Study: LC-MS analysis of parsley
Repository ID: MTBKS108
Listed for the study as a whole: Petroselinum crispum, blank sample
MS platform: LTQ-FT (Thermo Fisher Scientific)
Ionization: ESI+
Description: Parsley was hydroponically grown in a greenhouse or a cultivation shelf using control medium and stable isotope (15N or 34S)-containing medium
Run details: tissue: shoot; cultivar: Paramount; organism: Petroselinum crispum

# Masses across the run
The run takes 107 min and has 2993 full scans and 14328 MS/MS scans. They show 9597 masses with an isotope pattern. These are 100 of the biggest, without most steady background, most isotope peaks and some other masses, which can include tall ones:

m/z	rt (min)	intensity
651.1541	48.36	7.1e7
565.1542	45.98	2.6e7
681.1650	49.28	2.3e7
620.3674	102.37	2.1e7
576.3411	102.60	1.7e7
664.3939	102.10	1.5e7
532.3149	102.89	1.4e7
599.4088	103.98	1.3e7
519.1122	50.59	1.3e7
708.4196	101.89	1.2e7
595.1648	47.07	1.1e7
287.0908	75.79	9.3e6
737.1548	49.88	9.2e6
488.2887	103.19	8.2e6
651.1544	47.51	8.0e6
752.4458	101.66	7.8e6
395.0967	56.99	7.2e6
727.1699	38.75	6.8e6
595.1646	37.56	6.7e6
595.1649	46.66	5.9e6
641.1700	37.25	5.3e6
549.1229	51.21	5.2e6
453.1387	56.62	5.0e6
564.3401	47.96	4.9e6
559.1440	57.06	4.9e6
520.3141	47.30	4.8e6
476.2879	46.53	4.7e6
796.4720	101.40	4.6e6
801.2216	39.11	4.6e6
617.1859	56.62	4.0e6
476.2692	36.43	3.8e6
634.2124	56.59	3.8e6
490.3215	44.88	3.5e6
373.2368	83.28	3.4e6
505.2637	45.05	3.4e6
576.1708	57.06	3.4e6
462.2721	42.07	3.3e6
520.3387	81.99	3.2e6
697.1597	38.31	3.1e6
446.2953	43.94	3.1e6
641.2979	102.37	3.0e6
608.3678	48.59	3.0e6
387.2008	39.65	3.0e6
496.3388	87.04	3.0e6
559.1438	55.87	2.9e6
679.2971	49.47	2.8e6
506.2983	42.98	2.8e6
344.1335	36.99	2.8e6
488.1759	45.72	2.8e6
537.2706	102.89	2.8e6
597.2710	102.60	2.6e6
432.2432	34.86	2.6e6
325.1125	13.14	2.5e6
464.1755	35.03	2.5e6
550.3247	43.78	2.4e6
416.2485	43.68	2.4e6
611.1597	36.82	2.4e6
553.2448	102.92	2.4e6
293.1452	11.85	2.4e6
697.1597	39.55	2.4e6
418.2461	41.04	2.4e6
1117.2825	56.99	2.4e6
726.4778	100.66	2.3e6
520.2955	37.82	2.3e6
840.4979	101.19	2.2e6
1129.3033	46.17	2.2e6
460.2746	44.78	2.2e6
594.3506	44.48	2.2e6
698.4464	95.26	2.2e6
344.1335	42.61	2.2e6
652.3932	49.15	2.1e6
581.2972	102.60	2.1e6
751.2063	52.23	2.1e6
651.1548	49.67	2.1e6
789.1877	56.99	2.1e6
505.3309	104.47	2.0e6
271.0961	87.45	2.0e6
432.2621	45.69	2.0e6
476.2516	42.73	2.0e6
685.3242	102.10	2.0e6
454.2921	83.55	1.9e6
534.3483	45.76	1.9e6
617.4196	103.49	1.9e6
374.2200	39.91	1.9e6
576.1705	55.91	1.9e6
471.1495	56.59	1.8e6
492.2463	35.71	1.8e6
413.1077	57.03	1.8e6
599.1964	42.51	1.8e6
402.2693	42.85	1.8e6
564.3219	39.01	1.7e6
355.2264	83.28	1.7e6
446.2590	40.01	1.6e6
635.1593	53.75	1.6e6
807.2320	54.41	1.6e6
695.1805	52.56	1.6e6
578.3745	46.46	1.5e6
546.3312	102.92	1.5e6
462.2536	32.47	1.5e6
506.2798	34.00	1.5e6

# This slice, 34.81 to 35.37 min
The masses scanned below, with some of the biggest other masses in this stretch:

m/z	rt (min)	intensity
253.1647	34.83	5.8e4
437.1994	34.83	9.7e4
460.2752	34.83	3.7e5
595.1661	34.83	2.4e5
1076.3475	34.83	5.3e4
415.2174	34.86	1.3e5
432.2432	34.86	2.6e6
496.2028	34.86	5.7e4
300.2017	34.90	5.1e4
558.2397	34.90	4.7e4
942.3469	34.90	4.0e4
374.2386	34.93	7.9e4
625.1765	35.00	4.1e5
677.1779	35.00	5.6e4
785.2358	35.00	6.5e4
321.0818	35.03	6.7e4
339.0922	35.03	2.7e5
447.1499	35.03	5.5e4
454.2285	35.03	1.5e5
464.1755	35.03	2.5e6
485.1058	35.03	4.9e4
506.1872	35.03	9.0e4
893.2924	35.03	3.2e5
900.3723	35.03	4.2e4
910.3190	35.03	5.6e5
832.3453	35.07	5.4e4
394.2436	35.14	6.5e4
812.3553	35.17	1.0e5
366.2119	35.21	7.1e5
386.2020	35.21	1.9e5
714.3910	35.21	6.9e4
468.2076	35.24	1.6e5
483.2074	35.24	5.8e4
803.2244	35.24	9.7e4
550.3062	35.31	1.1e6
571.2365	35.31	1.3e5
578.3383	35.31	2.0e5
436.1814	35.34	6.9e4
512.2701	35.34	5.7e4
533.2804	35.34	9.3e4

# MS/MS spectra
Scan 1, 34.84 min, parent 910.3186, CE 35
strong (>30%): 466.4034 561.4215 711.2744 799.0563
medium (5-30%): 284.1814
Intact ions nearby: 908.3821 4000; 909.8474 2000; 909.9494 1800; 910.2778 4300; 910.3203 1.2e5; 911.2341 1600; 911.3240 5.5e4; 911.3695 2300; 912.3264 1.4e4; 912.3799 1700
Ion C38H56NO24+, likely [2M+NH4]+ of C19H26O12; structure open. Class: Organooxygen compounds. Another ion of the same compound would help confirm this.
Assigned peaks: 711.2744 = C33H45NO16+•

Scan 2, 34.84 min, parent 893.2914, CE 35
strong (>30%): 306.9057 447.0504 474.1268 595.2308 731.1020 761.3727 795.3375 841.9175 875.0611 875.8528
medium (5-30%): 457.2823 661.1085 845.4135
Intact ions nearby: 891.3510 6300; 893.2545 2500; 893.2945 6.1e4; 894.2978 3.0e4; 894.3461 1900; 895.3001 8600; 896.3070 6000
Ion formula C38H53O24+; adduct and structure open. Another ion of the same compound would help confirm this. Some main peaks are unassigned, so the spectrum may be mixed.

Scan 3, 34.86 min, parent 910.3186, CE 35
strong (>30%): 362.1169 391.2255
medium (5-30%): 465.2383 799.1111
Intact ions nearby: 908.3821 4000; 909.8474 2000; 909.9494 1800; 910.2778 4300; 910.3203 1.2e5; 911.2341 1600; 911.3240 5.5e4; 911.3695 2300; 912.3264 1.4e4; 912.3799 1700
Ion C38H56NO24+, likely [2M+NH4]+ of C19H26O12; structure open. Class: Organooxygen compounds. Another ion of the same compound would help confirm this.
Assigned peaks: 391.2255 = C26H31O3+; 362.1169 = C25H16NO2+

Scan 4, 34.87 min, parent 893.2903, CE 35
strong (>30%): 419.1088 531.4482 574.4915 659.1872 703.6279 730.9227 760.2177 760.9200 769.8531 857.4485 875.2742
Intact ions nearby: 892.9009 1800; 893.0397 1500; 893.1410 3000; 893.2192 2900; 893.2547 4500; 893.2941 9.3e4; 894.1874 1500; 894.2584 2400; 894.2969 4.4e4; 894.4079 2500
Ion formula C38H53O24+; adduct and structure open. Another ion of the same compound would help confirm this. Some main peaks are unassigned, so the spectrum may be mixed.

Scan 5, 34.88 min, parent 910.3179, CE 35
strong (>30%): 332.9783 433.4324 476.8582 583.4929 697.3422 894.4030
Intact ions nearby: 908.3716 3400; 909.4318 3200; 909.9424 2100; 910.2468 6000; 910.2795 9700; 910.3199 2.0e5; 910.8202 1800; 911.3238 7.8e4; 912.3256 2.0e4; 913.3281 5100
Ion formula C38H56NO24+; adduct and structure open. Another ion of the same compound would help confirm this. Some main peaks are unassigned, so the spectrum may be mixed.

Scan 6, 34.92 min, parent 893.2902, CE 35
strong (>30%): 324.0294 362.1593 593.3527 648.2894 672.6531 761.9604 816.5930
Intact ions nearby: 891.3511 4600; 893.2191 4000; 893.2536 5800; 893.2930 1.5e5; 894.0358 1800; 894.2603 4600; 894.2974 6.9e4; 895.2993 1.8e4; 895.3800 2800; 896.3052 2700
Ion formula C38H53O24+; adduct and structure open. Another ion of the same compound would help confirm this.

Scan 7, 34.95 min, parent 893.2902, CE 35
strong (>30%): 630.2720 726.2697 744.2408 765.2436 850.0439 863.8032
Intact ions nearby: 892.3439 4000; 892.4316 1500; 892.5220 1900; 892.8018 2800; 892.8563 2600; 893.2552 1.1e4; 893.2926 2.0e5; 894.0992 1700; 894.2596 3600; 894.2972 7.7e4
Ion formula C38H53O24+; adduct and structure open. Another ion of the same compound would help confirm this.

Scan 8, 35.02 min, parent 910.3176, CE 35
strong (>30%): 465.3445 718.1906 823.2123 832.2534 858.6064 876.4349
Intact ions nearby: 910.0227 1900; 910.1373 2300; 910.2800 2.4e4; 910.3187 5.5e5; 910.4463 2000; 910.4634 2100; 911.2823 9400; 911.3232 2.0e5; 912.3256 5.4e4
Ion formula C38H56NO24+; adduct and structure open. Another ion of the same compound would help confirm this.

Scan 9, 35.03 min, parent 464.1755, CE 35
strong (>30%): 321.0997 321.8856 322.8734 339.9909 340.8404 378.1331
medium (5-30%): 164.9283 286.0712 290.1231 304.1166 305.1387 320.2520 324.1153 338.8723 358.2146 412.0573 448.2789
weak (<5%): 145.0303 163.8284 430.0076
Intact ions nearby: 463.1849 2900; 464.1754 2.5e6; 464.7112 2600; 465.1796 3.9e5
Ion formula C19H30NO12+; adduct and structure open. A better scan would help confirm this. Some main peaks are unassigned, so the spectrum may be mixed.

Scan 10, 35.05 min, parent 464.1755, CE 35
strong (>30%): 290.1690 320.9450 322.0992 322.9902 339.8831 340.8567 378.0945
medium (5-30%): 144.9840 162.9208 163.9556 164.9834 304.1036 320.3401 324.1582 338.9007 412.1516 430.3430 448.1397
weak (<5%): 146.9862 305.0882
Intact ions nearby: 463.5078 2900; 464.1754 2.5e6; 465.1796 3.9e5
Ion formula C19H30NO12+; adduct and structure open. A better scan would help confirm this. Some main peaks are unassigned, so the spectrum may be mixed.

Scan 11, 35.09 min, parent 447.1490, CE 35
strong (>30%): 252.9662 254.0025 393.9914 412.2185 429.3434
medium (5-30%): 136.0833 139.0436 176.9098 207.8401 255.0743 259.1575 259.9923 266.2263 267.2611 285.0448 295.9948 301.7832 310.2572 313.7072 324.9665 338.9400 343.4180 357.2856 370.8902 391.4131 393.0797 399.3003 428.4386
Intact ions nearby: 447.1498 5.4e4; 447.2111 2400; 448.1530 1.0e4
Best ion formula, uncertain: C19H27O12+. Another ion of the same compound would help confirm this. Some main peaks are unassigned, so the spectrum may be mixed.

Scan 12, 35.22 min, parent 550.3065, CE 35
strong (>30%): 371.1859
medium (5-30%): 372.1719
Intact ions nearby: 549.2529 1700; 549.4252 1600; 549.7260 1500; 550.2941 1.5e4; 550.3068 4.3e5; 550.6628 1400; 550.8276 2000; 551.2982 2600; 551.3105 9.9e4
Ion formula C22H48NO14+; adduct and structure open. A better scan would help confirm this. Some main peaks are unassigned, so the spectrum may be mixed.

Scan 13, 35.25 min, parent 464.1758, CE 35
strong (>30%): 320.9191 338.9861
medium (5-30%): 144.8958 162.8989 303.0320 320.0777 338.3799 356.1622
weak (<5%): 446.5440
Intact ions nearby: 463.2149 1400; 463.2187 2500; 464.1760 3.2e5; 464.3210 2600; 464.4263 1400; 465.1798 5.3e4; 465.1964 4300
Ion formula C19H30NO12+; adduct and structure open. A better scan would help confirm this. Some main peaks are unassigned, so the spectrum may be mixed.

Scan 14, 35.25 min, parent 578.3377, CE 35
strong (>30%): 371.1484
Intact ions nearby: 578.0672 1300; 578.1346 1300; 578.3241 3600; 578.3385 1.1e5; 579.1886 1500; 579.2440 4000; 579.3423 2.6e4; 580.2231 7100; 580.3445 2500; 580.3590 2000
Ranked ion formulas (unconfirmed): C28H54NO7P2+ 0.35. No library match.

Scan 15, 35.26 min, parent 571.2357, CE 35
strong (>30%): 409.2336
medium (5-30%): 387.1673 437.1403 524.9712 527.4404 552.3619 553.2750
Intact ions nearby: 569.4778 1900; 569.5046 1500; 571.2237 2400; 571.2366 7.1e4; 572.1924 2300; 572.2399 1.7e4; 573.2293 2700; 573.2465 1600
Ion C22H44KO14+, likely [M+K]+ of C22H44O14; structure open. Class: Organooxygen compounds. Another ion of the same compound would help confirm this.
Assigned peaks: 437.1403 = C16H30KO11+

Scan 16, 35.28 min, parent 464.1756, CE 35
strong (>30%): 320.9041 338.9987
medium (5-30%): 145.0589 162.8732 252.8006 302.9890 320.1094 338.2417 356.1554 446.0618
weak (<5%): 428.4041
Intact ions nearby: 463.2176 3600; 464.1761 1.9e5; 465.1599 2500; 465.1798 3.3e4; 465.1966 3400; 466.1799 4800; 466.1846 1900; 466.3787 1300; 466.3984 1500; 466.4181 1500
Ion formula C19H30NO12+; adduct and structure open. A better scan would help confirm this. Some main peaks are unassigned, so the spectrum may be mixed.

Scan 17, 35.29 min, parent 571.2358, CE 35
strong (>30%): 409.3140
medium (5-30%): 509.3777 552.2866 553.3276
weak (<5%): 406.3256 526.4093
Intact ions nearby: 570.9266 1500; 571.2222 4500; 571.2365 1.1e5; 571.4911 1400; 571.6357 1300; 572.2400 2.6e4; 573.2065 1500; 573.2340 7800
Ion formula C22H44KO14+; adduct and structure open. Another ion of the same compound would help confirm this. Some main peaks are unassigned, so the spectrum may be mixed.

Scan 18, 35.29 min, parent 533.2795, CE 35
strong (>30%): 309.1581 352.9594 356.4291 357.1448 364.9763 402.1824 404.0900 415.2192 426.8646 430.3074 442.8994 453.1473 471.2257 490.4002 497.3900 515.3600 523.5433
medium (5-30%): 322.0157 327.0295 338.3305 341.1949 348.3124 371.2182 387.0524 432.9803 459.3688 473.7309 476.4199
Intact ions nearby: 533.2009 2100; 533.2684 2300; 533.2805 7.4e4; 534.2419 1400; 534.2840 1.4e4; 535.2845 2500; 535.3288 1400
Appears at about the same time as scan 15, and together they fit one molecule, C22H44O14, as [M+K]+ there and [M+H]+ here. So this ion is probably C22H45O14+.

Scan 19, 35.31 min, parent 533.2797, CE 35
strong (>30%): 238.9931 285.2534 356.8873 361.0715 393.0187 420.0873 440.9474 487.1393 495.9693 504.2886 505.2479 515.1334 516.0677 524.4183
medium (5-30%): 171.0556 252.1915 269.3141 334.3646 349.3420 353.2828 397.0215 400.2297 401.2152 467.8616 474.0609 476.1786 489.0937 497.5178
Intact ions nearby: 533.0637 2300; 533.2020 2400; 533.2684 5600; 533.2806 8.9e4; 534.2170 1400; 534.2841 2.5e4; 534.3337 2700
Comes out with scan 15, and together they fit one molecule, C22H44O14, as [M+K]+ there and [M+H]+ here. The ion is then C22H45O14+.

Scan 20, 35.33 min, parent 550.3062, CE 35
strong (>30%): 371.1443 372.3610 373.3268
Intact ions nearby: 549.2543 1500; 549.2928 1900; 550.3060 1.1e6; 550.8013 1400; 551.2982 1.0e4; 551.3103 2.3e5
Appears at about the same time as scan 15, and the two masses fit one molecule, C22H44O14, as [M+K]+ there and [M+NH4]+ here. The ion is then C22H48NO14+.

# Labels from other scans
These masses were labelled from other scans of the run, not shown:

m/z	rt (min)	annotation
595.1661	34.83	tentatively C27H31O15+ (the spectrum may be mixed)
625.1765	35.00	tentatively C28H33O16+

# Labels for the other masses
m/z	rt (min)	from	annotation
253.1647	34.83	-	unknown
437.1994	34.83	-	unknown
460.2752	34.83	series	probably an ethoxylated polymer, one of a series with steps of C2H4O
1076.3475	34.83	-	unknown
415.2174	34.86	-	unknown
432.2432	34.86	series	probably an ethoxylated polymer, one of a series with steps of C2H4O
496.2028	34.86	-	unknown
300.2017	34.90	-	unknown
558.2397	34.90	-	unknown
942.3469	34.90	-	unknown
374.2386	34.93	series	probably an ethoxylated polymer, one of a series with steps of C2H4O
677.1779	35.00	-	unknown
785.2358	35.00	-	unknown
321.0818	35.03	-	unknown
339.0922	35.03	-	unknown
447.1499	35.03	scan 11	tentatively C19H27O12+ (the spectrum may be mixed)
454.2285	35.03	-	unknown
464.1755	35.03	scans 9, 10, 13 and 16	probably C19H30NO12+ (the spectrum may be mixed)
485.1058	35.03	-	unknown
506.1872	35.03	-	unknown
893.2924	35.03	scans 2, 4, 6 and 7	probably C38H53O24+ (the spectrum may be mixed)
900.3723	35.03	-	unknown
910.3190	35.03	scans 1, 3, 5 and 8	probably C19H26O12 [2M+NH4]+
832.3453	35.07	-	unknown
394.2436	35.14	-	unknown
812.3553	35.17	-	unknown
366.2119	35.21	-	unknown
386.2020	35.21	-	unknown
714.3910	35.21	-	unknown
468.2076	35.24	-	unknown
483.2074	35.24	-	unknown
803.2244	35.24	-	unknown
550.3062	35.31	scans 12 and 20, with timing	probably [M+NH4]+ of the molecule that gives 571.2365 (C22H44O14), in a PEG-type series, so probably a contaminant
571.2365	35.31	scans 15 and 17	probably C22H44O14 [M+K]+, in a PEG-type series, so probably a contaminant
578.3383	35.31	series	probably an ethoxylated polymer, one of a series with steps of C2H4O
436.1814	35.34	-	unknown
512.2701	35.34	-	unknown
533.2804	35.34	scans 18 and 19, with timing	probably [M+H]+ of the molecule that gives 571.2365 (C22H44O14), in a PEG-type series, so probably a contaminant

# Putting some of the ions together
- At 35.31 min, 3 masses probably come from one molecule, C22H44O14, in a PEG-type series, so probably a contaminant: 571.2365 [M+K]+, 533.2804 [M+H]+ and 550.3062 [M+NH4]+.